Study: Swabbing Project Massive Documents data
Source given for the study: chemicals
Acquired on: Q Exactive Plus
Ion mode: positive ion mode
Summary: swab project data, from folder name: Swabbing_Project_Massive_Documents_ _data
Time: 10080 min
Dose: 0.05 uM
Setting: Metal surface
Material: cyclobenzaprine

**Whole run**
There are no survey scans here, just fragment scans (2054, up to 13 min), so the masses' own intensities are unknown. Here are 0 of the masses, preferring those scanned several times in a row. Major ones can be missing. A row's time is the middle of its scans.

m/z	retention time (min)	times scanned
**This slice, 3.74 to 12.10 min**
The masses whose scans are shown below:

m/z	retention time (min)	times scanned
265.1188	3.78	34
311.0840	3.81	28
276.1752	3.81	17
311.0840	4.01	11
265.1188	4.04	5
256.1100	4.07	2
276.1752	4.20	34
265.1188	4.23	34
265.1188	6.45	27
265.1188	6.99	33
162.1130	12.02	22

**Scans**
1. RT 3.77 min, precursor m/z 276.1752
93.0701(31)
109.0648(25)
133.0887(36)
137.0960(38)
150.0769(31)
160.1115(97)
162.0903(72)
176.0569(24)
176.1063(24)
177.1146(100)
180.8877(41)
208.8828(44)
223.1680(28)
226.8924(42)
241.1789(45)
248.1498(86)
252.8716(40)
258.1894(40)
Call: Small ions: 93.0701 C7H9+.

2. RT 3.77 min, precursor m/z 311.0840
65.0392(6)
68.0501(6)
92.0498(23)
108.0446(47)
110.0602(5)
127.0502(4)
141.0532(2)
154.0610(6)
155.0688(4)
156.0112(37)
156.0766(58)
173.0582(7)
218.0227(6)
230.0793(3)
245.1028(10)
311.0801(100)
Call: [M+H]+ of C12H14N4O4S, probably Sulfadimethoxine, COc1cc(NS(=O)(=O)c2ccc(N)cc2)nc(OC)n1. Class: Benzene and substituted derivatives.
Peaks: 65.0392: C5H5+; 68.0501: C4H6N+; 92.0498: C6H6N+; 108.0446: C6H6NO+; 110.0602: C6H8NO+; 127.0502: C5H7N2O2+; 154.0610: C6H8N3O2+; 156.0112: C6H6NO2S+; 156.0766: C6H10N3O2+; 173.0582: C9H7N3O+•; 218.0227: C6H8N3O4S+; 245.1028: C12H13N4O2+; 311.0801: precursor
Structure candidates for C12H14N4O4S [M+H]+, most likely first: Sulfadimethoxine, COc1cc(NS(=O)(=O)c2ccc(N)cc2)nc(OC)n1: 0.79; sulphamoprine, COc1cc(OC)nc(NS(=O)(=O)c2ccc(N)cc2)n1: 0.09; Sulfadoxine, COc1ncnc(NS(=O)(=O)c2ccc(N)cc2)c1OC: 0.05; something else: 0.07

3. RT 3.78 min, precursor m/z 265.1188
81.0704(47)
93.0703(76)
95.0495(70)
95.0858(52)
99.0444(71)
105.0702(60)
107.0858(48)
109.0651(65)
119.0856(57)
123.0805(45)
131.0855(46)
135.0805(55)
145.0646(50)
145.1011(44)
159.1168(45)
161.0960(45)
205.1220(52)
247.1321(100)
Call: Ion formula C13H17N2O4+; adduct and structure open. Class: Carboxylic acids and derivatives. This scan alone may not settle the call.
Peaks: 81.0704: C6H9+; 93.0703: C7H9+; 95.0495: C6H7O+; 95.0858: C7H11+; 99.0444: C5H7O2+; 105.0702: C8H9+; 107.0858: C8H11+; 109.0651: C7H9O+; 119.0856: C9H11+; 123.0805: C8H11O+; 131.0855: C10H11+; 135.0805: C9H11O+; 145.0646: C10H9O+; 145.1011: C11H13+; 159.1168: C12H15+; 161.0960: C11H13O+

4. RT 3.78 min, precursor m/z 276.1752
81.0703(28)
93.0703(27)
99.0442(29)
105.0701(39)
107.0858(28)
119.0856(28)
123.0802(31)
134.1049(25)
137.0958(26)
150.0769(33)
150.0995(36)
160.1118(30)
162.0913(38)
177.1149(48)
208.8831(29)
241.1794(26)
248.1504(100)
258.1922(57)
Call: Small ions: 119.0856 C9H11+, 105.0701 C8H9+, 93.0703 C7H9+, 81.0703 C6H9+.

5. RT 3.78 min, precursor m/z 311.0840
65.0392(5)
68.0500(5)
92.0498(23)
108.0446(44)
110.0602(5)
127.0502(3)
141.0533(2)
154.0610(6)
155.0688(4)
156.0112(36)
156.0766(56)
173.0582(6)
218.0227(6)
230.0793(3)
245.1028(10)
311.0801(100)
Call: [M+H]+ of C12H14N4O4S, probably Sulfadimethoxine, COc1cc(NS(=O)(=O)c2ccc(N)cc2)nc(OC)n1. Class: Benzene and substituted derivatives.
Peaks: 65.0392: C5H5+; 68.0500: C4H6N+; 92.0498: C6H6N+; 108.0446: C6H6NO+; 110.0602: C6H8NO+; 127.0502: C5H7N2O2+; 154.0610: C6H8N3O2+; 156.0112: C6H6NO2S+; 156.0766: C6H10N3O2+; 173.0582: C9H7N3O+•; 218.0227: C6H8N3O4S+; 245.1028: C12H13N4O2+; 311.0801: precursor
Structure candidates for C12H14N4O4S [M+H]+, most likely first: Sulfadimethoxine, COc1cc(NS(=O)(=O)c2ccc(N)cc2)nc(OC)n1: 0.79; sulphamoprine, COc1cc(OC)nc(NS(=O)(=O)c2ccc(N)cc2)n1: 0.09; Sulfadoxine, COc1ncnc(NS(=O)(=O)c2ccc(N)cc2)c1OC: 0.05; something else: 0.07

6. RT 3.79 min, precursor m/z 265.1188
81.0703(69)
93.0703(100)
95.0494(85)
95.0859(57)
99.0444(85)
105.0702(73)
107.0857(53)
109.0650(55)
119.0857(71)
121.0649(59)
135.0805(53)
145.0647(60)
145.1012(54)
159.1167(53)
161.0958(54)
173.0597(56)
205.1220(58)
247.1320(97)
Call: [M+H]+ of C13H16N2O4, probably Phenylacetylglutamine, NC(=O)CCC(NC(=O)Cc1ccccc1)C(=O)O. Class: Carboxylic acids and derivatives. This scan alone may not settle the call.
Peaks: 81.0703: C6H9+; 93.0703: C7H9+; 95.0494: C6H7O+; 95.0859: C7H11+; 99.0444: C5H7O2+; 105.0702: C8H9+; 107.0857: C8H11+; 109.0650: C7H9O+; 119.0857: C9H11+; 121.0649: C8H9O+; 135.0805: C9H11O+; 145.0647: C10H9O+; 145.1012: C11H13+; 159.1167: C12H15+; 161.0958: C11H13O+; 173.0597: C11H9O2+
Structure candidates for C13H16N2O4 [M+H]+, most likely first: Phenylacetylglutamine, NC(=O)CCC(NC(=O)Cc1ccccc1)C(=O)O: 0.75; something else: 0.25

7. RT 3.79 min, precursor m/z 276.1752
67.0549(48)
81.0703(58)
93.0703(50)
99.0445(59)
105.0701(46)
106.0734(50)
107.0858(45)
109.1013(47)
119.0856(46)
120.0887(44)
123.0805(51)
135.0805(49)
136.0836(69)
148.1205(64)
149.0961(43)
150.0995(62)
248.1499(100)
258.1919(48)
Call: Small ions: 119.0856 C9H11+, 109.1013 C8H13+, 105.0701 C8H9+, 93.0703 C7H9+, 81.0703 C6H9+, 67.0549 C5H7+.

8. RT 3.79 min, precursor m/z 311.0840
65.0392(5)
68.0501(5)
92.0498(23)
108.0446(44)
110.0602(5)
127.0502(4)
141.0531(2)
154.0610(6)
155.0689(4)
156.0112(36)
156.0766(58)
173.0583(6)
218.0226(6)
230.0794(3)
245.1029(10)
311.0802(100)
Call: [M+H]+ of C12H14N4O4S, probably Sulfadimethoxine, COc1cc(NS(=O)(=O)c2ccc(N)cc2)nc(OC)n1. Class: Benzene and substituted derivatives.
Peaks: 65.0392: C5H5+; 68.0501: C4H6N+; 92.0498: C6H6N+; 108.0446: C6H6NO+; 110.0602: C6H8NO+; 127.0502: C5H7N2O2+; 154.0610: C6H8N3O2+; 156.0112: C6H6NO2S+; 156.0766: C6H10N3O2+; 173.0583: C9H7N3O+•; 218.0226: C6H8N3O4S+; 245.1029: C12H13N4O2+; 311.0802: precursor
Structure candidates for C12H14N4O4S [M+H]+, most likely first: Sulfadimethoxine, COc1cc(NS(=O)(=O)c2ccc(N)cc2)nc(OC)n1: 0.79; sulphamoprine, COc1cc(OC)nc(NS(=O)(=O)c2ccc(N)cc2)n1: 0.09; Sulfadoxine, COc1ncnc(NS(=O)(=O)c2ccc(N)cc2)c1OC: 0.05; something else: 0.07

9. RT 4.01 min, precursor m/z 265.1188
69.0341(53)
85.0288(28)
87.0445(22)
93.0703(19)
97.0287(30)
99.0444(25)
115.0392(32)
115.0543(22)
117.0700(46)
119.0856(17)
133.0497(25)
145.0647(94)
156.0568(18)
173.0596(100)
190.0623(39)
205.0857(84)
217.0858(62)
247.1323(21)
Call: Best ion formula, uncertain: C13H17N2O4+.
Peaks: 69.0341: C4H5O+; 85.0288: C4H5O2+; 87.0445: C4H7O2+; 93.0703: C7H9+; 97.0287: C5H5O2+; 99.0444: C5H7O2+; 115.0392: C5H7O3+; 115.0543: C9H7+; 117.0700: C9H9+; 119.0856: C9H11+; 133.0497: C5H9O4+; 145.0647: C10H9O+; 156.0568: C11H8O+•; 173.0596: C11H9O2+; 190.0623: C11H10O3+•; 205.0857: C12H13O3+

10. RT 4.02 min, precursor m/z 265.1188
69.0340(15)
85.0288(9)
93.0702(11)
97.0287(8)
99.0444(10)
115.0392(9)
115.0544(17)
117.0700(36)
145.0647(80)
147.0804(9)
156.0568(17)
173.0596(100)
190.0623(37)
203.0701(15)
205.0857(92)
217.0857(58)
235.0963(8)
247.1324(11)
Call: C13H17N2O4+; most likely C13H16N2O4 as [M+H]+. No structure assigned.
Peaks: 69.0340: C4H5O+; 85.0288: C4H5O2+; 93.0702: C7H9+; 97.0287: C5H5O2+; 99.0444: C5H7O2+; 115.0392: C5H7O3+; 115.0544: C9H7+; 117.0700: C9H9+; 145.0647: C10H9O+; 147.0804: C10H11O+; 156.0568: C11H8O+•; 173.0596: C11H9O2+; 190.0623: C11H10O3+•; 203.0701: C12H11O3+; 205.0857: C12H13O3+

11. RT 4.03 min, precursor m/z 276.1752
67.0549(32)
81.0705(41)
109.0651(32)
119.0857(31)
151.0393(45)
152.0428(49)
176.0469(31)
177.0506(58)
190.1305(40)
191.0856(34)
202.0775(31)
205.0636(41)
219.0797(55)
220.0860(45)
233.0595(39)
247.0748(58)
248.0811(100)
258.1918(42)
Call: Best ion formula, uncertain: C20H22N+. This scan alone may not settle the call.

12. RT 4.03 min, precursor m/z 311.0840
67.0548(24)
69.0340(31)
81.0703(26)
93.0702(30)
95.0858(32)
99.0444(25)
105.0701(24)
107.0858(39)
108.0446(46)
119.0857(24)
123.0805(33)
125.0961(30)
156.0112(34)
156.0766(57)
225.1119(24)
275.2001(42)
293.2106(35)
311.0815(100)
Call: Likely Sulfadimethoxine, COc1cc(NS(=O)(=O)c2ccc(N)cc2)nc(OC)n1 or a close isomer (C12H14N4O4S, [M+H]+). Class: Benzene and substituted derivatives. This scan alone may not settle the call.
Peaks: 67.0548: C5H7+; 69.0340: C4H5O+; 81.0703: C6H9+; 93.0702: C7H9+; 95.0858: C7H11+; 99.0444: C5H7O2+; 105.0701: C8H9+; 107.0858: C8H11+; 108.0446: C6H6NO+; 119.0857: C9H11+; 123.0805: C8H11O+; 125.0961: C8H13O+; 156.0112: C6H6NO2S+; 156.0766: C6H10N3O2+; 225.1119: C10H15N3O3+•; 311.0815: precursor
Structure candidates for C12H14N4O4S [M+H]+, most likely first: Sulfadimethoxine, COc1cc(NS(=O)(=O)c2ccc(N)cc2)nc(OC)n1: 0.39; Sulfadoxine, COc1ncnc(NS(=O)(=O)c2ccc(N)cc2)c1OC: 0.08; sulphamoprine, COc1cc(OC)nc(NS(=O)(=O)c2ccc(N)cc2)n1: 0.06; something else: 0.47

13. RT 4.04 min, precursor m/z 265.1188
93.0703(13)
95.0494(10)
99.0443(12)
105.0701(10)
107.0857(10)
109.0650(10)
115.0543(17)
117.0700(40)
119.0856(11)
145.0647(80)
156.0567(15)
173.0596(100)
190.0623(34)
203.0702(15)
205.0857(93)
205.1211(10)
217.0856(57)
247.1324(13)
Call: C13H17N2O4+; most likely C13H16N2O4 as [M+H]+. No structure assigned.
Peaks: 93.0703: C7H9+; 95.0494: C6H7O+; 99.0443: C5H7O2+; 105.0701: C8H9+; 107.0857: C8H11+; 109.0650: C7H9O+; 115.0543: C9H7+; 117.0700: C9H9+; 119.0856: C9H11+; 145.0647: C10H9O+; 156.0567: C11H8O+•; 173.0596: C11H9O2+; 190.0623: C11H10O3+•; 203.0702: C12H11O3+; 205.0857: C12H13O3+

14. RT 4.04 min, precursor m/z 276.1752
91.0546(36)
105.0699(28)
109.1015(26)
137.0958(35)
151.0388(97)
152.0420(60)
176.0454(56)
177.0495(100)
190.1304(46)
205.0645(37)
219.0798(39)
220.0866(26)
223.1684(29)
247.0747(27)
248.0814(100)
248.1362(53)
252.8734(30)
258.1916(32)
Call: Best ion formula, uncertain: C20H22N+. This scan alone may not settle the call.

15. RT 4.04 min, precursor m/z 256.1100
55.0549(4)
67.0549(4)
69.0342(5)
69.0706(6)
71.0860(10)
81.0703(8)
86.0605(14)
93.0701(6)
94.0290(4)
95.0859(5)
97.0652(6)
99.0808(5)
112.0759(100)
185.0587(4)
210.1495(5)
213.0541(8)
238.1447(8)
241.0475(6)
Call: Best ion formula, uncertain: C13H19ClNO2+. This spectrum alone may not be enough to confirm it.
Peaks: 55.0549: C4H7+; 69.0342: C4H5O+; 69.0706: C5H9+; 71.0860: C5H11+; 81.0703: C6H9+; 86.0605: C4H8NO+; 93.0701: C7H9+; 95.0859: C7H11+; 97.0652: C6H9O+; 99.0808: C6H11O+; 112.0759: C6H10NO+
Structure candidates for C13H18ClNO2 [M+H]+, most likely first: Radafaxine, CC1NC(C)(C)COC1(O)c1cccc(Cl)c1: 0.17; hydroxybupropion, CC(NC(C)(C)CO)C(=O)c1cccc(Cl)c1: 0.03; 2-(4-chlorophenyl)-3,5,5-trimethylmorpholin-2-ol, CC1NC(C)(C)COC1(O)c1ccc(Cl)cc1: 0.03; something else: 0.77

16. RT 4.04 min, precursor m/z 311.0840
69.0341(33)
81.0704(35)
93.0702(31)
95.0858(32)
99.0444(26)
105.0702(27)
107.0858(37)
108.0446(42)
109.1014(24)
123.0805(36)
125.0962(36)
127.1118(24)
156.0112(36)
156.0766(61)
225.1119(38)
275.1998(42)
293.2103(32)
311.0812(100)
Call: Likely Sulfadimethoxine, COc1cc(NS(=O)(=O)c2ccc(N)cc2)nc(OC)n1 or a close isomer (C12H14N4O4S, [M+H]+). Class: Benzene and substituted derivatives. This scan alone may not settle the call.
Peaks: 69.0341: C4H5O+; 81.0704: C6H9+; 93.0702: C7H9+; 95.0858: C7H11+; 99.0444: C5H7O2+; 105.0702: C8H9+; 107.0858: C8H11+; 108.0446: C6H6NO+; 109.1014: C8H13+; 123.0805: C8H11O+; 125.0962: C8H13O+; 156.0112: C6H6NO2S+; 156.0766: C6H10N3O2+; 225.1119: C10H15N3O3+•; 311.0812: precursor
Structure candidates for C12H14N4O4S [M+H]+, most likely first: Sulfadimethoxine, COc1cc(NS(=O)(=O)c2ccc(N)cc2)nc(OC)n1: 0.39; Sulfadoxine, COc1ncnc(NS(=O)(=O)c2ccc(N)cc2)c1OC: 0.08; sulphamoprine, COc1cc(OC)nc(NS(=O)(=O)c2ccc(N)cc2)n1: 0.06; something else: 0.47

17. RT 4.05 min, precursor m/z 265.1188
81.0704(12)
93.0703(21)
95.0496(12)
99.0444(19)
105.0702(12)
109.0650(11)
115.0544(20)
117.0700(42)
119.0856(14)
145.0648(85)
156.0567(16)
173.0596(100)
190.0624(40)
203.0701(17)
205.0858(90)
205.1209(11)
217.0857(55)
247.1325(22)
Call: Best ion formula, uncertain: C13H17N2O4+.
Peaks: 81.0704: C6H9+; 93.0703: C7H9+; 95.0496: C6H7O+; 99.0444: C5H7O2+; 105.0702: C8H9+; 109.0650: C7H9O+; 115.0544: C9H7+; 117.0700: C9H9+; 119.0856: C9H11+; 145.0648: C10H9O+; 156.0567: C11H8O+•; 173.0596: C11H9O2+; 190.0624: C11H10O3+•; 203.0701: C12H11O3+; 205.0858: C12H13O3+

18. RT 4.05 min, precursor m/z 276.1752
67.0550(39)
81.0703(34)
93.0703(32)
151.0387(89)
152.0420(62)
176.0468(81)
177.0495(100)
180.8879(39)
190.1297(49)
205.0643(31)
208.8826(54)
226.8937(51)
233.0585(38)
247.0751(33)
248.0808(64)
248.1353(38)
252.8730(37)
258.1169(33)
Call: Best ion formula, uncertain: C20H22N+. This scan alone may not settle the call.

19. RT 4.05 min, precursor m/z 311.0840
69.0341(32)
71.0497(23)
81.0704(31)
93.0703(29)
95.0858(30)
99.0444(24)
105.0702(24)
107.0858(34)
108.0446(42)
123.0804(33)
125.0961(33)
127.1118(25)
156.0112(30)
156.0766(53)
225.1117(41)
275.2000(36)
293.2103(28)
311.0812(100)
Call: Likely Sulfadimethoxine, COc1cc(NS(=O)(=O)c2ccc(N)cc2)nc(OC)n1 or a close isomer (C12H14N4O4S, [M+H]+). Class: Benzene and substituted derivatives. This scan alone may not settle the call.
Peaks: 69.0341: C4H5O+; 71.0497: C4H7O+; 81.0704: C6H9+; 93.0703: C7H9+; 95.0858: C7H11+; 99.0444: C5H7O2+; 105.0702: C8H9+; 107.0858: C8H11+; 108.0446: C6H6NO+; 123.0804: C8H11O+; 125.0961: C8H13O+; 156.0112: C6H6NO2S+; 156.0766: C6H10N3O2+; 225.1117: C10H15N3O3+•; 311.0812: precursor
Structure candidates for C12H14N4O4S [M+H]+, most likely first: Sulfadimethoxine, COc1cc(NS(=O)(=O)c2ccc(N)cc2)nc(OC)n1: 0.39; Sulfadoxine, COc1ncnc(NS(=O)(=O)c2ccc(N)cc2)c1OC: 0.08; sulphamoprine, COc1cc(OC)nc(NS(=O)(=O)c2ccc(N)cc2)n1: 0.06; something else: 0.47

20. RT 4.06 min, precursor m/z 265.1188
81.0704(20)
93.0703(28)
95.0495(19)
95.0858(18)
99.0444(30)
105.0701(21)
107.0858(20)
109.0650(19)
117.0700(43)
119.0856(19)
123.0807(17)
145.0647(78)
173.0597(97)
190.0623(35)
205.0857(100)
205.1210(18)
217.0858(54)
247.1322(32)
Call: Best ion formula, uncertain: C13H17N2O4+.
Peaks: 81.0704: C6H9+; 93.0703: C7H9+; 95.0495: C6H7O+; 95.0858: C7H11+; 99.0444: C5H7O2+; 105.0701: C8H9+; 107.0858: C8H11+; 109.0650: C7H9O+; 117.0700: C9H9+; 119.0856: C9H11+; 123.0807: C8H11O+; 145.0647: C10H9O+; 173.0597: C11H9O2+; 190.0623: C11H10O3+•; 205.0857: C12H13O3+

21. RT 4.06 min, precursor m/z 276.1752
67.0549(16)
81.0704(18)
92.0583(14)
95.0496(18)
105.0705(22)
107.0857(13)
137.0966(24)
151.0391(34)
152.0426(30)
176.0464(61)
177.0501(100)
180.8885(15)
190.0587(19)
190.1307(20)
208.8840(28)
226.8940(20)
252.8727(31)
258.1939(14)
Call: Best ion formula, uncertain: C20H22N+. This scan alone may not settle the call.

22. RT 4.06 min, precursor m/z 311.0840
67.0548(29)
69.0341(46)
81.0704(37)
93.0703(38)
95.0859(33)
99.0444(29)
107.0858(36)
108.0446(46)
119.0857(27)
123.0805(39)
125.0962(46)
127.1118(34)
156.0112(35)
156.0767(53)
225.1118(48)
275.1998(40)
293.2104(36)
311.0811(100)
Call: Likely Sulfadimethoxine, COc1cc(NS(=O)(=O)c2ccc(N)cc2)nc(OC)n1 or a close isomer (C12H14N4O4S, [M+H]+). Class: Benzene and substituted derivatives. This scan alone may not settle the call.
Peaks: 67.0548: C5H7+; 69.0341: C4H5O+; 81.0704: C6H9+; 93.0703: C7H9+; 95.0859: C7H11+; 99.0444: C5H7O2+; 107.0858: C8H11+; 108.0446: C6H6NO+; 119.0857: C9H11+; 123.0805: C8H11O+; 125.0962: C8H13O+; 156.0112: C6H6NO2S+; 156.0767: C6H10N3O2+; 225.1118: C10H15N3O3+•; 311.0811: precursor
Structure candidates for C12H14N4O4S [M+H]+, most likely first: Sulfadimethoxine, COc1cc(NS(=O)(=O)c2ccc(N)cc2)nc(OC)n1: 0.39; Sulfadoxine, COc1ncnc(NS(=O)(=O)c2ccc(N)cc2)c1OC: 0.08; sulphamoprine, COc1cc(OC)nc(NS(=O)(=O)c2ccc(N)cc2)n1: 0.06; something else: 0.47

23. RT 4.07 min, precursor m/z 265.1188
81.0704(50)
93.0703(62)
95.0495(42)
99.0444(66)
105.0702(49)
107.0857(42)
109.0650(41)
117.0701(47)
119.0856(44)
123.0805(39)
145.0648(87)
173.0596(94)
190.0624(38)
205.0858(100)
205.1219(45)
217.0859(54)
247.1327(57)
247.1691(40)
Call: Best ion formula, uncertain: C13H17N2O4+.
Peaks: 81.0704: C6H9+; 93.0703: C7H9+; 95.0495: C6H7O+; 99.0444: C5H7O2+; 105.0702: C8H9+; 107.0857: C8H11+; 109.0650: C7H9O+; 117.0701: C9H9+; 119.0856: C9H11+; 123.0805: C8H11O+; 145.0648: C10H9O+; 173.0596: C11H9O2+; 190.0624: C11H10O3+•; 205.0858: C12H13O3+

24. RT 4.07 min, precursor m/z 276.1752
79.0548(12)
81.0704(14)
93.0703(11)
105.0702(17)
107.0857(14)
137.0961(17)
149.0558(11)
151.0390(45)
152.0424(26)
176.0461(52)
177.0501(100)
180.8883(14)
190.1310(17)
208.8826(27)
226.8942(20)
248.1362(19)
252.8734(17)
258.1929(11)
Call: Best ion formula, uncertain: C20H22N+. This scan alone may not settle the call.

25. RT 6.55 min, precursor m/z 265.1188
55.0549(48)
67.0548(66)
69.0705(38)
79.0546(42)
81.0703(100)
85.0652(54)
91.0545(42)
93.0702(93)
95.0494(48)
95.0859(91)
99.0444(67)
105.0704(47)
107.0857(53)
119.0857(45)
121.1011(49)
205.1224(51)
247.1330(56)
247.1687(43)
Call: Ion formula C13H17N2O4+; adduct and structure open.
Peaks: 55.0549: C4H7+; 67.0548: C5H7+; 69.0705: C5H9+; 79.0546: C6H7+; 81.0703: C6H9+; 85.0652: C5H9O+; 91.0545: C7H7+; 93.0702: C7H9+; 95.0494: C6H7O+; 95.0859: C7H11+; 99.0444: C5H7O2+; 105.0704: C8H9+; 107.0857: C8H11+; 119.0857: C9H11+; 121.1011: C9H13+

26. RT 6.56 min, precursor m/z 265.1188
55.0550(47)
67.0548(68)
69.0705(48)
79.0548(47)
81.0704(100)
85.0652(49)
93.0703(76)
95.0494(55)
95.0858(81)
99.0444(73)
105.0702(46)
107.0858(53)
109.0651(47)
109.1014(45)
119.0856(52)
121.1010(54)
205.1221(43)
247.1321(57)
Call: Ion formula C13H17N2O4+; adduct and structure open.
Peaks: 55.0550: C4H7+; 67.0548: C5H7+; 69.0705: C5H9+; 79.0548: C6H7+; 81.0704: C6H9+; 85.0652: C5H9O+; 93.0703: C7H9+; 95.0494: C6H7O+; 95.0858: C7H11+; 99.0444: C5H7O2+; 105.0702: C8H9+; 107.0858: C8H11+; 109.0651: C7H9O+; 109.1014: C8H13+; 119.0856: C9H11+; 121.1010: C9H13+

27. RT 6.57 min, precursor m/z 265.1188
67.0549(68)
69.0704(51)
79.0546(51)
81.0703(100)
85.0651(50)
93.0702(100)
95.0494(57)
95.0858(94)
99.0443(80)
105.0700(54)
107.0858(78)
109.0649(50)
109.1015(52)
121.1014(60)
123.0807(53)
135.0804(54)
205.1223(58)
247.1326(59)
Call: Ion formula C13H17N2O4+; adduct and structure open.
Peaks: 67.0549: C5H7+; 69.0704: C5H9+; 79.0546: C6H7+; 81.0703: C6H9+; 85.0651: C5H9O+; 93.0702: C7H9+; 95.0494: C6H7O+; 95.0858: C7H11+; 99.0443: C5H7O2+; 105.0700: C8H9+; 107.0858: C8H11+; 109.0649: C7H9O+; 109.1015: C8H13+; 121.1014: C9H13+; 123.0807: C8H11O+; 135.0804: C9H11O+

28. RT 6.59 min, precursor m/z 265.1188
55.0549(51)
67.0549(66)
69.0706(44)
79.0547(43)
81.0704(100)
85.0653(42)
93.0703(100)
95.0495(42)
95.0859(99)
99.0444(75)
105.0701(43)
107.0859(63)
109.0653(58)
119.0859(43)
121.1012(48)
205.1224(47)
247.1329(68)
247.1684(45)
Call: Ion formula C13H17N2O4+; adduct and structure open.
Peaks: 55.0549: C4H7+; 67.0549: C5H7+; 69.0706: C5H9+; 79.0547: C6H7+; 81.0704: C6H9+; 85.0653: C5H9O+; 93.0703: C7H9+; 95.0495: C6H7O+; 95.0859: C7H11+; 99.0444: C5H7O2+; 105.0701: C8H9+; 107.0859: C8H11+; 109.0653: C7H9O+; 119.0859: C9H11+; 121.1012: C9H13+

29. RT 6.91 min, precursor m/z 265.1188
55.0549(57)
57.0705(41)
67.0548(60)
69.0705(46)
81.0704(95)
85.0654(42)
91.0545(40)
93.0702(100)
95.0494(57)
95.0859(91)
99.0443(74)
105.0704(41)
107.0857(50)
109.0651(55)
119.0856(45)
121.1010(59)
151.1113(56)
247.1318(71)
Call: Ion formula C13H17N2O4+; adduct and structure open.
Peaks: 55.0549: C4H7+; 57.0705: C4H9+; 67.0548: C5H7+; 69.0705: C5H9+; 81.0704: C6H9+; 85.0654: C5H9O+; 91.0545: C7H7+; 93.0702: C7H9+; 95.0494: C6H7O+; 95.0859: C7H11+; 99.0443: C5H7O2+; 105.0704: C8H9+; 107.0857: C8H11+; 109.0651: C7H9O+; 119.0856: C9H11+; 121.1010: C9H13+; 151.1113: C10H15O+

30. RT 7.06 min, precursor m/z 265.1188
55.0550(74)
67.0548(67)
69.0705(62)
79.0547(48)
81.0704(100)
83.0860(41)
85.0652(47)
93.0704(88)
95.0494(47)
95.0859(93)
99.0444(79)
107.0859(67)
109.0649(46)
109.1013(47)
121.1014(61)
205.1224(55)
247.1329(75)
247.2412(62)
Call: Ion formula C13H17N2O4+; adduct and structure open.
Peaks: 55.0550: C4H7+; 67.0548: C5H7+; 69.0705: C5H9+; 79.0547: C6H7+; 81.0704: C6H9+; 83.0860: C6H11+; 85.0652: C5H9O+; 93.0704: C7H9+; 95.0494: C6H7O+; 95.0859: C7H11+; 99.0444: C5H7O2+; 107.0859: C8H11+; 109.0649: C7H9O+; 109.1013: C8H13+; 121.1014: C9H13+

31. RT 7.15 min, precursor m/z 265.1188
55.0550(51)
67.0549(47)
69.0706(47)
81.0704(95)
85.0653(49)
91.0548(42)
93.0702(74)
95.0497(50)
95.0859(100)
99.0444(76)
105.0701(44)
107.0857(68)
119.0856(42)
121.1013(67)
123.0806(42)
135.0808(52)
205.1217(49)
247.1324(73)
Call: Ion formula C13H17N2O4+; adduct and structure open.
Peaks: 55.0550: C4H7+; 67.0549: C5H7+; 69.0706: C5H9+; 81.0704: C6H9+; 85.0653: C5H9O+; 91.0548: C7H7+; 93.0702: C7H9+; 95.0497: C6H7O+; 95.0859: C7H11+; 99.0444: C5H7O2+; 105.0701: C8H9+; 107.0857: C8H11+; 119.0856: C9H11+; 121.1013: C9H13+; 123.0806: C8H11O+; 135.0808: C9H11O+

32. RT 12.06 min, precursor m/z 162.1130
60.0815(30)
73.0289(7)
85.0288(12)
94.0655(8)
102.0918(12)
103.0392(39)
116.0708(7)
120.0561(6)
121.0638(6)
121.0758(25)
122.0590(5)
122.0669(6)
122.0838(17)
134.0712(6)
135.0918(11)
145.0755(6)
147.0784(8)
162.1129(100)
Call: Ion formula C7H16NO3+; adduct and structure open.
Peaks: 60.0815: C3H10N+; 73.0289: C3H5O2+; 85.0288: C4H5O2+; 94.0655: C6H8N+; 102.0918: C5H12NO+; 103.0392: C4H7O3+; 116.0708: C5H10NO2+; 162.1129: precursor

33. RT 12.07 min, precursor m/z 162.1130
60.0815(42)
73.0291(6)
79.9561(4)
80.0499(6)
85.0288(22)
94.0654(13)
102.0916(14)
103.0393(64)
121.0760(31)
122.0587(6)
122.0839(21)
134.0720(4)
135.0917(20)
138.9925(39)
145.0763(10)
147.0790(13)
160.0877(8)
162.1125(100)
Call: Ion formula C7H16NO3+; adduct and structure open.
Peaks: 60.0815: C3H10N+; 73.0291: C3H5O2+; 80.0499: C5H6N+; 85.0288: C4H5O2+; 94.0654: C6H8N+; 102.0916: C5H12NO+; 103.0393: C4H7O3+; 162.1125: precursor

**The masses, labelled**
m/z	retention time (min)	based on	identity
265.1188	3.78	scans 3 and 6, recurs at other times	likely Phenylacetylglutamine, C13H16N2O4 [M+H]+ (perhaps background, or a peak's tail)
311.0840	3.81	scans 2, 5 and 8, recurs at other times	likely Sulfadimethoxine, C12H14N4O4S [M+H]+, often an added standard (perhaps background, or a peak's tail)
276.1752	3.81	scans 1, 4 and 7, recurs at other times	unknown (perhaps background, or a peak's tail)
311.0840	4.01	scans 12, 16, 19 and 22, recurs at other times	likely Sulfadimethoxine or an isomer, C12H14N4O4S [M+H]+, often an added standard (perhaps background, or a peak's tail)
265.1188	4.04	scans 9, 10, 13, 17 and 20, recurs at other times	probably C13H16N2O4 [M+H]+ (perhaps background, or a peak's tail)
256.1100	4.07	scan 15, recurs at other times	tentatively C13H19ClNO2+ (perhaps background, or a peak's tail)
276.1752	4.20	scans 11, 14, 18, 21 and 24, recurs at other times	tentatively C20H22N+ (perhaps background, or a peak's tail)
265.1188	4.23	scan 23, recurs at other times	tentatively C13H17N2O4+ (perhaps background, or a peak's tail)
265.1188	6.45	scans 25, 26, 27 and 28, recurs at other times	C13H17N2O4+ (perhaps background, or a peak's tail)
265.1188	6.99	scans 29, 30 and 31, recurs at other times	C13H17N2O4+ (perhaps background, or a peak's tail)
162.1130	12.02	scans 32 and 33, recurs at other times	C7H16NO3+ (perhaps background, or a peak's tail)